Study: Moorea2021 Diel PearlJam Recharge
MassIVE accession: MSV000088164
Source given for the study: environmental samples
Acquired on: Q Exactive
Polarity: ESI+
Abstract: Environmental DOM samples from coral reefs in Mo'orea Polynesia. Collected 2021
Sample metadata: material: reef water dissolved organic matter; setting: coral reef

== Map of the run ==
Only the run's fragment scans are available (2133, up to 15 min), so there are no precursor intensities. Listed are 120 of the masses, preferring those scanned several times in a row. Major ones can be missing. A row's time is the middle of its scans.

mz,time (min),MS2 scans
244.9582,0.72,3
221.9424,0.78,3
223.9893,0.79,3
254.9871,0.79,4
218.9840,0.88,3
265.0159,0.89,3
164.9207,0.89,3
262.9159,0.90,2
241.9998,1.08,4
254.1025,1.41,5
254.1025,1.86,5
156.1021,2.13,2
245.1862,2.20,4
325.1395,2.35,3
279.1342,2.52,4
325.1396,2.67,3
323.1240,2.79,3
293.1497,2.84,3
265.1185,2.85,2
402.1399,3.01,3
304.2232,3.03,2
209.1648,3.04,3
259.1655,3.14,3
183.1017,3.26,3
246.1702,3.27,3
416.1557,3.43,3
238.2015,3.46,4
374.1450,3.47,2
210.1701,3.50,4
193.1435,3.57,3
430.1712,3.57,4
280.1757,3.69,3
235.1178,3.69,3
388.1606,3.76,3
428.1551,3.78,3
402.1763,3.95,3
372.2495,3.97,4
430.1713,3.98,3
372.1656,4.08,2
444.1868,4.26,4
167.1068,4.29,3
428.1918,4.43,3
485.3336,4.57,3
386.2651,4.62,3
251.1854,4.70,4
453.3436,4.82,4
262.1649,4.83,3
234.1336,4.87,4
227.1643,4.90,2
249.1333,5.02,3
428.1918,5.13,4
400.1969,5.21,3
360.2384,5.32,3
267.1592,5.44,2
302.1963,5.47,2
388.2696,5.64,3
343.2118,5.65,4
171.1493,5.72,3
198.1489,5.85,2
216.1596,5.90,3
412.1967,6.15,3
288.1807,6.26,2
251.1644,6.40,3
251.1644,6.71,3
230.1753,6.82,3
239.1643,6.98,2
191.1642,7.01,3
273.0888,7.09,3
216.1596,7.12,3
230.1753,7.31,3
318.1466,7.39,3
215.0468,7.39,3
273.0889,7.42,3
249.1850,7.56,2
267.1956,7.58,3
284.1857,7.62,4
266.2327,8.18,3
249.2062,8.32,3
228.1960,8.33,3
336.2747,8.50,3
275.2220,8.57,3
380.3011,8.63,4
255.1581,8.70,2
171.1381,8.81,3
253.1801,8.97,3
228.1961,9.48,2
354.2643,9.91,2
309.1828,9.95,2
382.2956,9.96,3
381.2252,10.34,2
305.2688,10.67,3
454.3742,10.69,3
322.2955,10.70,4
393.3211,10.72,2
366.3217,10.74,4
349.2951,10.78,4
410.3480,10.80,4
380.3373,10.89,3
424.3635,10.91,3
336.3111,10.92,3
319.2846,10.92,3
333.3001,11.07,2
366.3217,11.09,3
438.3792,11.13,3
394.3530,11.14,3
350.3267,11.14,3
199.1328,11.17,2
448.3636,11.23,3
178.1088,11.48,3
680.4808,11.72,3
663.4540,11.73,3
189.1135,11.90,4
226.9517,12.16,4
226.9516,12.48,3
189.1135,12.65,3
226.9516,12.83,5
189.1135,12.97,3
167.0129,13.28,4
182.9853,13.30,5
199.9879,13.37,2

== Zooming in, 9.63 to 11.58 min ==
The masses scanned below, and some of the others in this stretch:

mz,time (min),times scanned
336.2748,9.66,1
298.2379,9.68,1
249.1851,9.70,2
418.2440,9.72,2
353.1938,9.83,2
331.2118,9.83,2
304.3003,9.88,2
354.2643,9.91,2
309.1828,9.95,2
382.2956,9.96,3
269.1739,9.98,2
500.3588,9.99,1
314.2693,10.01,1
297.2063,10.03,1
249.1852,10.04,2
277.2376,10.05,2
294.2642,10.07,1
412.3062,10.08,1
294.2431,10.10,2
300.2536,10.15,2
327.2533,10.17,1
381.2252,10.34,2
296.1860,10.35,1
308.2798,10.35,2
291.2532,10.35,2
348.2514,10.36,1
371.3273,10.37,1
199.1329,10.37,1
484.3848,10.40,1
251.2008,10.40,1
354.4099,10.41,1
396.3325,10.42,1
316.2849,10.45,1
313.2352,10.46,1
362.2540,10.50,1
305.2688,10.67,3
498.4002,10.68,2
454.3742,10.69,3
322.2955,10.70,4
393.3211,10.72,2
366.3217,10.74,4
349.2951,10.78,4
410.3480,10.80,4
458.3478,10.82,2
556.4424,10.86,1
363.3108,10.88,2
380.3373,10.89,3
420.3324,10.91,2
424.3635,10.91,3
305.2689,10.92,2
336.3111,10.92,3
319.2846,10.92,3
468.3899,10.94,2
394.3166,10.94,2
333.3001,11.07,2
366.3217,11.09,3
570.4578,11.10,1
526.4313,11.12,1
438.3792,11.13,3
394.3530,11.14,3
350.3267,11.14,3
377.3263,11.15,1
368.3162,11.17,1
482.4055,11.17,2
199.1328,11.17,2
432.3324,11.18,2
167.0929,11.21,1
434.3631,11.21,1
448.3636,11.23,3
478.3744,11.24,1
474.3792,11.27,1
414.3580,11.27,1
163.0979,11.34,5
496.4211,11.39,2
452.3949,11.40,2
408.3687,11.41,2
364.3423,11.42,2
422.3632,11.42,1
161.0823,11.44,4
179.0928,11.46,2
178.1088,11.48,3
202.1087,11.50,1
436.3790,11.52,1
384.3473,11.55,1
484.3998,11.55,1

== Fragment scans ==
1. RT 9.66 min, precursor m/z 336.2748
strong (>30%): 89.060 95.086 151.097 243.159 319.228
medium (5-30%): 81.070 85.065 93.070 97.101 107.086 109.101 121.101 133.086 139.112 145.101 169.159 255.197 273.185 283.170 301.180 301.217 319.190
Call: Tentative composition C17H38NO5+. The call may need more than this one scan.
Assigned peaks: 255.197 C15H27O3+; 169.159 C11H21O+; 151.097 C6H15O4+ (loss of C11H23NO); 145.101 C11H13+; 139.112 C9H15O+; 121.101 C9H13+; 109.101 C8H13+; 107.086 C8H11+; 97.101 C7H13+; 95.086 C7H11+; 93.070 C7H9+; 85.065 C5H9O+; 81.070 C6H9+
Ranked candidates for C17H34O5 [M+NH4]+: CCCCCCCCCCOCCOCCOCCOC=O (in silico) 0.12; other 0.88

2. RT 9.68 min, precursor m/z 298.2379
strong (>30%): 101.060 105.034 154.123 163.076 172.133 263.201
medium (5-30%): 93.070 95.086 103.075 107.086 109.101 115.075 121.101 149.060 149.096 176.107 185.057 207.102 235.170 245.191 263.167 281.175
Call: Tentative composition C17H32NO3+. The call may need more than this one scan.
Assigned peaks: 263.201 C17H27O2+ (loss of H2O + NH3); 245.191 C17H25O+ (loss of 2 H2O + NH3); 235.170 C15H23O2+; 172.133 C9H18NO2+ (loss of C8H14O); 163.076 C10H11O2+; 154.123 C9H16NO+ (loss of C8H16O2); 149.096 C10H13O+; 149.060 C9H9O2+; 121.101 C9H13+ (loss of C8H19NO3); 115.075 C6H11O2+ (loss of C11H21NO); 109.101 C8H13+ (loss of C9H19NO3); 107.086 C8H11+ (loss of C9H21NO3); 105.034 C7H5O+; 103.075 C5H11O2+ (loss of C12H21NO); 101.060 C5H9O2+ (loss of C12H23NO); 95.086 C7H11+; 93.070 C7H9+

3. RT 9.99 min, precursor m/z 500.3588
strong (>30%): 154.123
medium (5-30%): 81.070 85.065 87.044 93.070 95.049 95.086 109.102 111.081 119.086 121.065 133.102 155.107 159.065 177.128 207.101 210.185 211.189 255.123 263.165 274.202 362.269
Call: Tentative composition C27H50NO7+.
Assigned peaks: 274.202 C14H28NO4+; 263.165 C16H23O3+; 255.123 C13H19O5+; 210.185 C13H24NO+; 207.101 C12H15O3+; 177.128 C12H17O+; 159.065 C7H11O4+; 155.107 C9H15O2+; 154.123 C9H16NO+; 133.102 C10H13+; 121.065 C8H9O+; 119.086 C9H11+; 111.081 C7H11O+; 109.102 C8H13+; 95.086 C7H11+; 95.049 C6H7O+; 93.070 C7H9+; 87.044 C4H7O2+; 85.065 C5H9O+; 81.070 C6H9+

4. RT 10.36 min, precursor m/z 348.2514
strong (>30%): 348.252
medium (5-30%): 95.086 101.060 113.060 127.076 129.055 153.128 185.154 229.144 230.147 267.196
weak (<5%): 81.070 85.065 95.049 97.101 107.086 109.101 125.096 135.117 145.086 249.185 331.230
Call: Tentative composition C19H35NNaO3+. This ion alone may not settle the call.
Assigned peaks: 348.252 C19H35NNaO3+ precursor; 267.196 C16H27O3+ (loss of C3H8NNa); 249.185 C16H25O2+; 185.154 C11H21O2+ (loss of C8H14NNaO); 153.128 C10H17O+ (loss of C9H18NNaO2); 145.086 C7H13O3+; 135.117 C10H15+; 129.055 C6H9O3+; 127.076 C7H11O2+; 125.096 C8H13O+; 113.060 C6H9O2+; 109.101 C8H13+; 107.086 C8H11+; 101.060 C5H9O2+; 97.101 C7H13+; 95.086 C7H11+; 95.049 C6H7O+; 85.065 C5H9O+; 81.070 C6H9+

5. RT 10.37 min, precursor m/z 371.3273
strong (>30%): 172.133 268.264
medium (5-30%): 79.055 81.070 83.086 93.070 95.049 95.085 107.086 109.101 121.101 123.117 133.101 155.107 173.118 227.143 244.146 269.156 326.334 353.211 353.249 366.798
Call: Tentative composition C21H43N2O3+.
Assigned peaks: 268.264 C17H34NO+ (loss of C4H9NO2); 172.133 C9H18NO2+ (loss of C12H25NO); 155.107 C9H15O2+; 133.101 C10H13+; 123.117 C9H15+; 121.101 C9H13+; 109.101 C8H13+; 107.086 C8H11+; 95.085 C7H11+; 95.049 C6H7O+; 93.070 C7H9+; 83.086 C6H11+; 81.070 C6H9+; 79.055 C6H7+

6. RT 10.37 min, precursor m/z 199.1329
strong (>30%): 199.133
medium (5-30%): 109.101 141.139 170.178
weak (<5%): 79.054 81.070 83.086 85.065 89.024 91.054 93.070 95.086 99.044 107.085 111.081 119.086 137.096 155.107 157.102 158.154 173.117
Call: Tentative composition C11H19O3+.
Assigned peaks: 199.133 C11H19O3+ precursor; 137.096 C9H13O+ (loss of C2H6O2); 119.086 C9H11+; 111.081 C7H11O+ (loss of C4H8O2); 109.101 C8H13+ (loss of C3H6O3); 99.044 C5H7O2+ (loss of C6H12O); 95.086 C7H11+ (loss of C4H8O3); 93.070 C7H9+ (loss of C4H10O3); 91.054 C7H7+; 83.086 C6H11+ (loss of C5H8O3); 81.070 C6H9+ (loss of C5H10O3)

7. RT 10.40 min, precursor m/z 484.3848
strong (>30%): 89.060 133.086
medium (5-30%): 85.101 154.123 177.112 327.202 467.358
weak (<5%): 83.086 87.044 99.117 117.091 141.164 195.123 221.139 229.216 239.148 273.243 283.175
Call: Tentatively CCCCCCCCCCOCCOCCOCCOCCOCCOCCOCCO or a related isomer (C24H50O8, [M+NH4]+). Class: Organooxygen compounds.
Assigned peaks: 467.358 C24H51O8+ (loss of NH3); 327.202 C14H31O8+ (loss of C10H23N); 229.216 C14H29O2+; 177.112 C8H17O4+; 154.123 C9H16NO+; 133.086 C6H13O3+; 89.060 C4H9O2+; 85.101 C6H13+

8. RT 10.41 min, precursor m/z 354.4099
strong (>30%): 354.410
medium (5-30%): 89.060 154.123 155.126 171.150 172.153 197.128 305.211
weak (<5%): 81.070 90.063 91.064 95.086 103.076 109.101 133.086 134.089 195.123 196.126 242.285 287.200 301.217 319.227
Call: Low-mass fragments fit 154.123 C9H16NO+, 133.086 C6H13O3+, 109.101 C8H13+, 103.076 C5H11O2+, 95.086 C7H11+, 89.060 C4H9O2+, 81.070 C6H9+. No formula scored well. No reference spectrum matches.

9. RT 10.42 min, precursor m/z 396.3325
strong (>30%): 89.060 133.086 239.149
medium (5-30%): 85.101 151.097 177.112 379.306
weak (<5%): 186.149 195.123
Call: Tentatively 2-[2-[2-[2-(2-decoxyethoxy)ethoxy]ethoxy]ethoxy]ethanol, CCCCCCCCCCOCCOCCOCCOCCOCCO or a related isomer (C20H42O6, [M+NH4]+).
Assigned peaks: 379.306 C20H43O6+ (loss of NH3); 239.149 C10H23O6+ (loss of C10H23N); 195.123 C8H19O5+; 177.112 C8H17O4+; 151.097 C6H15O4+; 133.086 C6H13O3+; 89.060 C4H9O2+; 85.101 C6H13+

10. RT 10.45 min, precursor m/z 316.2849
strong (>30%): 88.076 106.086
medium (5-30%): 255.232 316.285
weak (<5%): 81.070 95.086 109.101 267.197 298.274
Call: Tentatively N,N-bis(2-hydroxyethyl)tetradecanamide, CCCCCCCCCCCCCC(=O)N(CCO)CCO or a related isomer (C18H37NO3, [M+H]+).
Assigned peaks: 316.285 C18H38NO3+ precursor; 255.232 C16H31O2+ (loss of C2H7NO); 106.086 C4H12NO2+; 95.086 C7H11+; 88.076 C4H10NO+

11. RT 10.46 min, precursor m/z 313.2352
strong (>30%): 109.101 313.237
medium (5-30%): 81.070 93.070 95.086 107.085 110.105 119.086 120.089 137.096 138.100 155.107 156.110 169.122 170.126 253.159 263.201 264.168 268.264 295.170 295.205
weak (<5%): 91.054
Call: Low-mass fragments fit 109.101 C8H13+, 107.085 C8H11+, 95.086 C7H11+, 93.070 C7H9+, 91.054 C7H7+, 81.070 C6H9+. No formula scored well. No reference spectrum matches.

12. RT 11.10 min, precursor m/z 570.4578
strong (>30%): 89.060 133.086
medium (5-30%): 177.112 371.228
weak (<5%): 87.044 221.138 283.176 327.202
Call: Likely formula C29H60O9 ([M+NH4]+, ion C29H64NO9+). Class: Organooxygen compounds.
Assigned peaks: 371.228 C16H35O9+ (loss of C13H29N); 177.112 C8H17O4+; 133.086 C6H13O3+; 89.060 C4H9O2+; 87.044 C4H7O2+
Ranked candidates for C29H60O9 [M+NH4]+: CCCCCCCCCCCC(C)OCCOCCOCCOCCOCCOCCOCCOCCO 0.26; CCCCCCCCCCCCCOCCOCCOCCOCCOCCOCCOCCOCCO 0.14; CCCCCCCCCCC(CC)OCCOCCOCCOCCOCCOCCOCCOCCO (in silico) 0.04; CCCCCCC(CCCCCC)OCCOCCOCCOCCOCCOCCOCCOCCO (in silico) 0.03; other 0.53

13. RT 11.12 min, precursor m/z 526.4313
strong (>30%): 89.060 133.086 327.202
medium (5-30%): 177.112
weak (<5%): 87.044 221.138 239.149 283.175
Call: Likely formula C27H56O8 ([M+NH4]+, ion C27H60NO8+). Class: Organooxygen compounds.
Assigned peaks: 327.202 C14H31O8+ (loss of C13H29N); 239.149 C10H23O6+
Ranked candidates for C27H56O8 [M+NH4]+: CCCCCCCCCCCCCOCCOCCOCCOCCOCCOCCOCCO 0.19; CCCCCCCCCCCC(C)OCCOCCOCCOCCOCCOCCOCCO (in silico) 0.10; other 0.71

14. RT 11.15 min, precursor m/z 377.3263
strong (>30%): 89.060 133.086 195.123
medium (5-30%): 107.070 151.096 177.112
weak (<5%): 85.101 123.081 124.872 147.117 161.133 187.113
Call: Likely formula C21H44O5 ([M+H]+, ion C21H45O5+). Class: Organooxygen compounds.
Assigned peaks: 195.123 C8H19O5+ (loss of C13H26); 151.096 C6H15O4+; 123.081 C8H11O+; 107.070 C4H11O3+; 85.101 C6H13+
Ranked candidates for C21H44O5 [M+H]+: 2-[2-[2-(2-tridecoxyethoxy)ethoxy]ethoxy]ethanol, CCCCCCCCCCCCCOCCOCCOCCOCCO 0.46; 2-[2-[2-[2-(11-methyldodecoxy)ethoxy]ethoxy]ethoxy]ethanol, CC(C)CCCCCCCCCCOCCOCCOCCOCCO 0.03; other 0.51

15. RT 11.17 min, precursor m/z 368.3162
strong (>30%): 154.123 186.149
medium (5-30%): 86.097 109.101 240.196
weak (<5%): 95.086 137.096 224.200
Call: Likely formula C22H41NO3 ([M+H]+, ion C22H42NO3+).
Assigned peaks: 240.196 C14H26NO2+ (loss of C8H16O); 186.149 C10H20NO2+ (loss of C12H22O); 154.123 C9H16NO+; 109.101 C8H13+; 86.097 C5H12N+

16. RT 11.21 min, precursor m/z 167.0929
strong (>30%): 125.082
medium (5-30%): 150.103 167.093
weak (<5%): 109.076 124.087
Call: Likely formula C7H10N4O ([M+H]+, ion C7H11N4O+).
Assigned peaks: 167.093 C7H11N4O+ precursor; 125.082 C5H9N4+ (loss of C2H2O)
Ranked candidates for C7H10N4O [M+H]+: CC(=O)Nc1nc(C)nc(C)n1 (in silico) 0.06; CC(=O)Nc1nnc(C)c(C)n1 (in silico) 0.05; N-[6-(methylamino)pyrimidin-4-yl]acetamide, CNc1cc(NC(C)=O)ncn1 0.04; other 0.85

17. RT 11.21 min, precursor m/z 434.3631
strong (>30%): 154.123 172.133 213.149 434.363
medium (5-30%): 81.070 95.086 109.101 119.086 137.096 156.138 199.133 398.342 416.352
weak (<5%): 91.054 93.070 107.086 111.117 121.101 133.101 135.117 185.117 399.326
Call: The ion is C27H48NO3+.
Assigned peaks: 434.363 C27H48NO3+ precursor; 416.352 C27H46NO2+ (loss of H2O); 399.326 C27H43O2+ (loss of H2O + NH3); 398.342 C27H44NO+ (loss of 2 H2O); 213.149 C12H21O3+; 199.133 C11H19O3+; 185.117 C10H17O3+; 172.133 C9H18NO2+; 156.138 C9H18NO+; 154.123 C9H16NO+; 137.096 C9H13O+; 119.086 C9H11+; 109.101 C8H13+; 95.086 C7H11+; 93.070 C7H9+; 81.070 C6H9+

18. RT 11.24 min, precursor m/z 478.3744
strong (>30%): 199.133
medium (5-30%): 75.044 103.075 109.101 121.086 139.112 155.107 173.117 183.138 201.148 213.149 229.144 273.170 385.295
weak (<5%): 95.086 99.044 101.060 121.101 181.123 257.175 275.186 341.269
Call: Likely formula C25H48O7 ([M+NH4]+, ion C25H52NO7+).
Assigned peaks: 385.295 C22H41O5+; 229.144 C12H21O4+; 213.149 C12H21O3+; 201.148 C11H21O3+; 199.133 C11H19O3+; 183.138 C11H19O2+; 181.123 C11H17O2+; 173.117 C9H17O3+; 155.107 C9H15O2+; 139.112 C9H15O+; 121.086 C5H13O3+; 109.101 C8H13+; 103.075 C5H11O2+; 75.044 C3H7O2+

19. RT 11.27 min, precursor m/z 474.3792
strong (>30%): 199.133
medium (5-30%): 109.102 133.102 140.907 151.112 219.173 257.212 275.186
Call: Tentative composition C26H52NO6+.
Assigned peaks: 275.186 C14H27O5+ (loss of C12H25NO); 257.212 C15H29O3+; 199.133 C11H19O3+; 151.112 C10H15O+; 133.102 C10H13+; 109.102 C8H13+

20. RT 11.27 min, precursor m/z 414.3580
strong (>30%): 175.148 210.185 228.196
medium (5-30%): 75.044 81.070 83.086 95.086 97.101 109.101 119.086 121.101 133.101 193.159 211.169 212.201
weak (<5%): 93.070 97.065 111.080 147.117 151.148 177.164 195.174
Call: Tentative composition C24H48NO4+.
Assigned peaks: 228.196 C13H26NO2+ (loss of C11H22O2); 212.201 C13H26NO+; 211.169 C13H23O2+; 210.185 C13H24NO+; 193.159 C13H21O+; 177.164 C13H21+; 175.148 C13H19+; 151.148 C11H19+; 147.117 C11H15+; 133.101 C10H13+; 121.101 C9H13+; 119.086 C9H11+; 111.080 C7H11O+; 109.101 C8H13+; 97.101 C7H13+; 95.086 C7H11+; 93.070 C7H9+; 83.086 C6H11+; 81.070 C6H9+; 75.044 C3H7O2+

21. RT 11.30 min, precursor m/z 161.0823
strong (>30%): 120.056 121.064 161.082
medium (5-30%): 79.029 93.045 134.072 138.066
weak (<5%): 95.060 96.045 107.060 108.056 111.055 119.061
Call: The ion is C8H9N4+.
Assigned peaks: 161.082 C8H9N4+ precursor; 134.072 C7H8N3+ (loss of HCN); 121.064 C6H7N3+•; 120.056 C6H6N3+ (loss of C2H3N); 95.060 C5H7N2+ (loss of C3H2N2); 93.045 C5H5N2+ (loss of C3H4N2); 79.029 C4H3N2+ (loss of C4H6N2)

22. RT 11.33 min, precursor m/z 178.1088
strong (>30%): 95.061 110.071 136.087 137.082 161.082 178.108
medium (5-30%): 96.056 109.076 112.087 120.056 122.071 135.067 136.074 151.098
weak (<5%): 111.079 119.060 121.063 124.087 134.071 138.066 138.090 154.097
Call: The ion is C8H12N5+.
Assigned peaks: 178.108 C8H12N5+ precursor; 161.082 C8H9N4+ (loss of NH3); 151.098 C7H11N4+ (loss of HCN); 137.082 C6H9N4+ (loss of C2H3N); 136.087 C7H10N3+ (loss of CH2N2); 135.067 C6H7N4+ (loss of C2H5N); 134.071 C7H8N3+ (loss of CH4N2); 124.087 C6H10N3+ (loss of C2H2N2); 122.071 C6H8N3+ (loss of C2H4N2); 120.056 C6H6N3+ (loss of C2H6N2); 112.087 C5H10N3+ (loss of C3H2N2); 110.071 C5H8N3+ (loss of C3H4N2); 109.076 C6H9N2+ (loss of C2H3N3); 96.056 C4H6N3+ (loss of C4H6N2); 95.061 C5H7N2+ (loss of C3H5N3)

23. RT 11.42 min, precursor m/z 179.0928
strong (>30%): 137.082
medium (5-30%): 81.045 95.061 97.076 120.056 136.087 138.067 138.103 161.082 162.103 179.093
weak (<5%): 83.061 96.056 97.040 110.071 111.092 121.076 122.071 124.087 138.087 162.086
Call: The ion is C8H11N4O+.
Assigned peaks: 179.093 C8H11N4O+ precursor; 161.082 C8H9N4+ (loss of H2O); 138.067 C6H8N3O+ (loss of C2H3N); 137.082 C6H9N4+ (loss of C2H2O); 136.087 C7H10N3+ (loss of HNCO); 120.056 C6H6N3+ (loss of C2H5NO); 110.071 C5H8N3+ (loss of C3H3NO); 97.076 C5H9N2+ (loss of C3H2N2O); 96.056 C4H6N3+ (loss of C4H5NO); 95.061 C5H7N2+ (loss of C3H4N2O); 81.045 C4H5N2+ (loss of C4H6N2O)

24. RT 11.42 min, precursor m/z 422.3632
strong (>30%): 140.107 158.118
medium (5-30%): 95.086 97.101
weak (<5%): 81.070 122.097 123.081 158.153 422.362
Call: Likely formula C26H47NO3 ([M+H]+, ion C26H48NO3+).
Assigned peaks: 422.362 C26H48NO3+ precursor; 158.118 C8H16NO2+; 140.107 C8H14NO+; 97.101 C7H13+; 95.086 C7H11+

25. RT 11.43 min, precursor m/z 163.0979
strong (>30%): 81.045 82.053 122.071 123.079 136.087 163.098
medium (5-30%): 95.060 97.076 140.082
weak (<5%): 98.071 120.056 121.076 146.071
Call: The ion is C8H11N4+.
Assigned peaks: 163.098 C8H11N4+ precursor; 136.087 C7H10N3+ (loss of HCN); 123.079 C6H9N3+•; 122.071 C6H8N3+ (loss of C2H3N); 121.076 C7H9N2+ (loss of CH2N2); 97.076 C5H9N2+ (loss of C3H2N2); 95.060 C5H7N2+ (loss of C3H4N2); 81.045 C4H5N2+ (loss of C4H6N2)

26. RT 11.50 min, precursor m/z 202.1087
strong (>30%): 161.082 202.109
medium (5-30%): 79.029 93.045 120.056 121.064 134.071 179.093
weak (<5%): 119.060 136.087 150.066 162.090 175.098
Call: The ion is C10H12N5+.
Assigned peaks: 202.109 C10H12N5+ precursor; 161.082 C8H9N4+ (loss of C2H3N); 134.071 C7H8N3+ (loss of C3H4N2); 120.056 C6H6N3+ (loss of C4H6N2); 93.045 C5H5N2+ (loss of C5H7N3); 79.029 C4H3N2+ (loss of C6H9N3)

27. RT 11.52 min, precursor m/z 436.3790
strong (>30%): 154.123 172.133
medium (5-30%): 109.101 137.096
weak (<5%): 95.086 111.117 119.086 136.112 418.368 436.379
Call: Level 3: related to FA 18:1 amide of gamma-aminobutyric acid, with +C5H8 (+68.0626 Da). (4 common, 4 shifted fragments) Likely C27H49NO3, observed as [M+H]+. Treat the relationship as a lead only.
Assigned peaks: 436.379 C27H50NO3+ precursor; 172.133 C9H18NO2+; 154.123 C9H16NO+; 137.096 C9H13O+; 109.101 C8H13+; 95.086 C7H11+

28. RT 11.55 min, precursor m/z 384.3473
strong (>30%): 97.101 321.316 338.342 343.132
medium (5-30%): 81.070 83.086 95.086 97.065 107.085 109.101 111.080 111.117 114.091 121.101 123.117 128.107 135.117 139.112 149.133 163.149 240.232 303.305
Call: Likely formula C23H45NO3 ([M+H]+, ion C23H46NO3+).
Assigned peaks: 338.342 C22H44NO+ (loss of CH2O2); 321.316 C22H41O+ (loss of CH5NO2); 303.305 C22H39+; 240.232 C15H30NO+ (loss of C8H16O2); 163.149 C12H19+; 149.133 C11H17+; 139.112 C9H15O+; 135.117 C10H15+; 128.107 C7H14NO+; 123.117 C9H15+; 121.101 C9H13+; 114.091 C6H12NO+; 111.117 C8H15+; 111.080 C7H11O+; 109.101 C8H13+; 107.085 C8H11+; 97.101 C7H13+; 97.065 C6H9O+; 95.086 C7H11+; 83.086 C6H11+; 81.070 C6H9+
Ranked candidates for C23H45NO3 [M+H]+: 23-amino-23-oxotricosanoic acid, NC(=O)CCCCCCCCCCCCCCCCCCCCCC(=O)O 0.14; other 0.86

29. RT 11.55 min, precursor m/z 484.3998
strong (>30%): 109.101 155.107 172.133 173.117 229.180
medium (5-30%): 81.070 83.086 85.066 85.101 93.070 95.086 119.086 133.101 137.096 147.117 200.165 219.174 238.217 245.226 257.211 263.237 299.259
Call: Tentative composition C28H54NO5+.
Assigned peaks: 299.259 C18H35O3+ (loss of C10H19NO2); 263.237 C18H31O+; 257.211 C15H29O3+; 245.226 C18H29+; 238.217 C15H28NO+; 229.180 C13H25O3+; 219.174 C15H23O+; 200.165 C11H22NO2+; 173.117 C9H17O3+; 172.133 C9H18NO2+; 155.107 C9H15O2+; 147.117 C11H15+; 137.096 C9H13O+; 133.101 C10H13+; 119.086 C9H11+; 109.101 C8H13+; 95.086 C7H11+; 93.070 C7H9+; 85.101 C6H13+; 85.066 C5H9O+; 83.086 C6H11+; 81.070 C6H9+

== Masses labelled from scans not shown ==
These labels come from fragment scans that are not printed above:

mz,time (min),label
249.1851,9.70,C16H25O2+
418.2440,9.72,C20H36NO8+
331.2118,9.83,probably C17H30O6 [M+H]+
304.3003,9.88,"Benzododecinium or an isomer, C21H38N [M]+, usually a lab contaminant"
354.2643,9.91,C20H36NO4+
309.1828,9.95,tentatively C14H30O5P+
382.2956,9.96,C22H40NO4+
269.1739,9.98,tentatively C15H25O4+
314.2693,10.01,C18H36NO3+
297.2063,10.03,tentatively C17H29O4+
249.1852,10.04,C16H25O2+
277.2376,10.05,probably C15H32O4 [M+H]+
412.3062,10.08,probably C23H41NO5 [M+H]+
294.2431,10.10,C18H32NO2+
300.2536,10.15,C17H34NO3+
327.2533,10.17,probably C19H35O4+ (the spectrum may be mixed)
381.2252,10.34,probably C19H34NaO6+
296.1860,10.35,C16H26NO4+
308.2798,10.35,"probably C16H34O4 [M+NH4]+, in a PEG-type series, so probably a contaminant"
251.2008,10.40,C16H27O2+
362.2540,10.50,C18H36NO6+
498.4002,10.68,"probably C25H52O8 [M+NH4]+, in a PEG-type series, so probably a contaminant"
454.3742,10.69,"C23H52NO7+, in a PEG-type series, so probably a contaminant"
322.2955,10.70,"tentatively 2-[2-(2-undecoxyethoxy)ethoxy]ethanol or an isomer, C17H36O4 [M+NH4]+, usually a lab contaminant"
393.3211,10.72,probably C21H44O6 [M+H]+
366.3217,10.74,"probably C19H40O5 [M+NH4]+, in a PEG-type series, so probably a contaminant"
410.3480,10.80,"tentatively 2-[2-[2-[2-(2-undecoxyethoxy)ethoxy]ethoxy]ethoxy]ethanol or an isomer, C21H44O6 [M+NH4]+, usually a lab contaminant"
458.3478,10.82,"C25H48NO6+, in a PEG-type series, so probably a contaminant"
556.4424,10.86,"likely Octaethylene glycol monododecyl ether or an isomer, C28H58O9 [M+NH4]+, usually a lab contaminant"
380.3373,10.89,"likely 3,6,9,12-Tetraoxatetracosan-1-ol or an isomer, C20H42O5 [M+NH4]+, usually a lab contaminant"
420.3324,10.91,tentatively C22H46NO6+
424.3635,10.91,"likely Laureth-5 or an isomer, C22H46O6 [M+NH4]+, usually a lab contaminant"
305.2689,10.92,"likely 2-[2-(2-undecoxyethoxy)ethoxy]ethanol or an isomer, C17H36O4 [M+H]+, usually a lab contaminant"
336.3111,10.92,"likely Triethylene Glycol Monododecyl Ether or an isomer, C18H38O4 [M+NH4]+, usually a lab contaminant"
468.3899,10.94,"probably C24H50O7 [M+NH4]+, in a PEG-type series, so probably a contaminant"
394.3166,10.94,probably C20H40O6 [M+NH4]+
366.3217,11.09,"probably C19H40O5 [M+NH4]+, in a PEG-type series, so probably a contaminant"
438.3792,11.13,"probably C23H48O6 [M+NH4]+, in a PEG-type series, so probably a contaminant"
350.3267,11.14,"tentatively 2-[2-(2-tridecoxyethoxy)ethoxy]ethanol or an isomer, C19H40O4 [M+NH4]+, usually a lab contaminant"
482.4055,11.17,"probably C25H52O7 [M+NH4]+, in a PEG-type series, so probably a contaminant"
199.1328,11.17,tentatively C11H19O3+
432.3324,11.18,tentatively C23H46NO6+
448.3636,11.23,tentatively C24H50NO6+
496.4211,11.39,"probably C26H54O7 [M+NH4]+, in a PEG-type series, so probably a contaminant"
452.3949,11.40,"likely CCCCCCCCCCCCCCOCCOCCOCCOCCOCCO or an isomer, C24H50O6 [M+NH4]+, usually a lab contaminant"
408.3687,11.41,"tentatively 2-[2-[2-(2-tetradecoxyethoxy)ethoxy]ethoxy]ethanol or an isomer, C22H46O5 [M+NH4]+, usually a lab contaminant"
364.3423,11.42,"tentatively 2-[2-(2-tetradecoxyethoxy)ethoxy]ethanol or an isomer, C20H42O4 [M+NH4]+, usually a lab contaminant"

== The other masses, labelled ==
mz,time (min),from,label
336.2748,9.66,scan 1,tentatively C17H38NO5+
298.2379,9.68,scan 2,tentatively C17H32NO3+
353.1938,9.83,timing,probably [M+Na]+ of the molecule that gives 331.2118 (C17H30O6)
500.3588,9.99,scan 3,tentatively C27H50NO7+
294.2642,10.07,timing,probably [M+NH4]+ of the molecule that gives 277.2376 (C15H32O4)
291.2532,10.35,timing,"probably [M+H]+ of the molecule that gives 308.2798 (C16H34O4), in a PEG-type series, so probably a contaminant"
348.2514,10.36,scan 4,tentatively C19H35NNaO3+
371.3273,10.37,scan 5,tentatively C21H43N2O3+
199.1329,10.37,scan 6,tentatively C11H19O3+
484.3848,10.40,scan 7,"tentatively CCCCCCCCCCOCCOCCOCCOCCOCCOCCOCCO or an isomer, C24H50O8 [M+NH4]+, usually a lab contaminant"
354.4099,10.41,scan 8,unassigned
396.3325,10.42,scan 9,"tentatively 2-[2-[2-[2-(2-decoxyethoxy)ethoxy]ethoxy]ethoxy]ethanol or an isomer, C20H42O6 [M+NH4]+, usually a lab contaminant"
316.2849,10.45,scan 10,"tentatively N,N-bis(2-hydroxyethyl)tetradecanamide or an isomer, C18H37NO3 [M+H]+, usually a lab contaminant"
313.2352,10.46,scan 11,unassigned
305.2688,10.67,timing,"probably [M+H]+ of the molecule that gives 322.2955 (tentatively 2-[2-(2-undecoxyethoxy)ethoxy]ethanol or an isomer), usually a lab contaminant"
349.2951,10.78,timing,"probably [M+H]+ of the molecule that gives 366.3217 (C19H40O5), in a PEG-type series, so probably a contaminant"
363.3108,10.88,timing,"probably [M+H]+ of the molecule that gives 380.3373 (likely 3,6,9,12-Tetraoxatetracosan-1-ol or an isomer), usually a lab contaminant"
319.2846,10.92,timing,"probably [M+H]+ of the molecule that gives 336.3111 (likely Triethylene Glycol Monododecyl Ether or an isomer), usually a lab contaminant"
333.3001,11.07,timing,"probably [M+H]+ of the molecule that gives 350.3267 (tentatively 2-[2-(2-tridecoxyethoxy)ethoxy]ethanol or an isomer), usually a lab contaminant"
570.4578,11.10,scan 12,"probably C29H60O9 [M+NH4]+, in a PEG-type series, so probably a contaminant"
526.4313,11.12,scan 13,"probably C27H56O8 [M+NH4]+, in a PEG-type series, so probably a contaminant"
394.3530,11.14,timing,probably [M+NH4]+ of the molecule that gives 377.3263 (C21H44O5)
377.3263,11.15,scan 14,probably C21H44O5 [M+H]+
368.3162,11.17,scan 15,probably C22H41NO3 [M+H]+
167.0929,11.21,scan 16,probably C7H10N4O [M+H]+
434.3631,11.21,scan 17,C27H48NO3+
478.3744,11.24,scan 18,probably C25H48O7 [M+NH4]+
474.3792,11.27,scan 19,tentatively C26H52NO6+
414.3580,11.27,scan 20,tentatively C24H48NO4+
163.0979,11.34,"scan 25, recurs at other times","C8H11N4+ (perhaps background, or a peak's tail)"
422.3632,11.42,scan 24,probably C26H47NO3 [M+H]+
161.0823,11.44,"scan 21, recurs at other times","C8H9N4+ (perhaps background, or a peak's tail)"
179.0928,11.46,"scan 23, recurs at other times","C8H11N4O+ (perhaps background, or a peak's tail)"
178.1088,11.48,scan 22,C8H12N5+
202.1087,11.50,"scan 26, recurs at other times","C10H12N5+ (perhaps background, or a peak's tail)"
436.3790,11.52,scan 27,probably C27H49NO3 [M+H]+
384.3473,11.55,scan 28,probably C23H45NO3 [M+H]+
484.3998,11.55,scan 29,tentatively C28H54NO5+

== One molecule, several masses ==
- At 9.83 min, 2 masses probably come from one molecule, C17H30O6: 331.2118 [M+H]+ and 353.1938 [M+Na]+.
- At 10.05 min, 2 masses probably come from one molecule, C15H32O4: 277.2376 [M+H]+ and 294.2642 [M+NH4]+.
- At 10.35 min, 2 masses probably come from one molecule, C16H34O4, in a PEG-type series, so probably a contaminant: 308.2798 [M+NH4]+ and 291.2532 [M+H]+.
- At 10.70 min, 2 masses probably come from one molecule, tentatively 2-[2-(2-undecoxyethoxy)ethoxy]ethanol or an isomer (C17H36O4), usually a lab contaminant: 322.2955 [M+NH4]+ and 305.2688 [M+H]+.
- At 10.74 min, 2 masses probably come from one molecule, C19H40O5, in a PEG-type series, so probably a contaminant: 366.3217 [M+NH4]+ and 349.2951 [M+H]+.
- At 10.89 min, 2 masses probably come from one molecule, likely 3,6,9,12-Tetraoxatetracosan-1-ol or an isomer (C20H42O5), usually a lab contaminant: 380.3373 [M+NH4]+ and 363.3108 [M+H]+.
- At 10.92 min, 2 masses probably come from one molecule, likely Triethylene Glycol Monododecyl Ether or an isomer (C18H38O4), usually a lab contaminant: 336.3111 [M+NH4]+ and 319.2846 [M+H]+.
- At 11.14 min, 2 masses probably come from one molecule, tentatively 2-[2-(2-tridecoxyethoxy)ethoxy]ethanol or an isomer (C19H40O4), usually a lab contaminant: 350.3267 [M+NH4]+ and 333.3001 [M+H]+.
- At 11.15 min, 2 masses probably come from one molecule, C21H44O5: 377.3263 [M+H]+ and 394.3530 [M+NH4]+.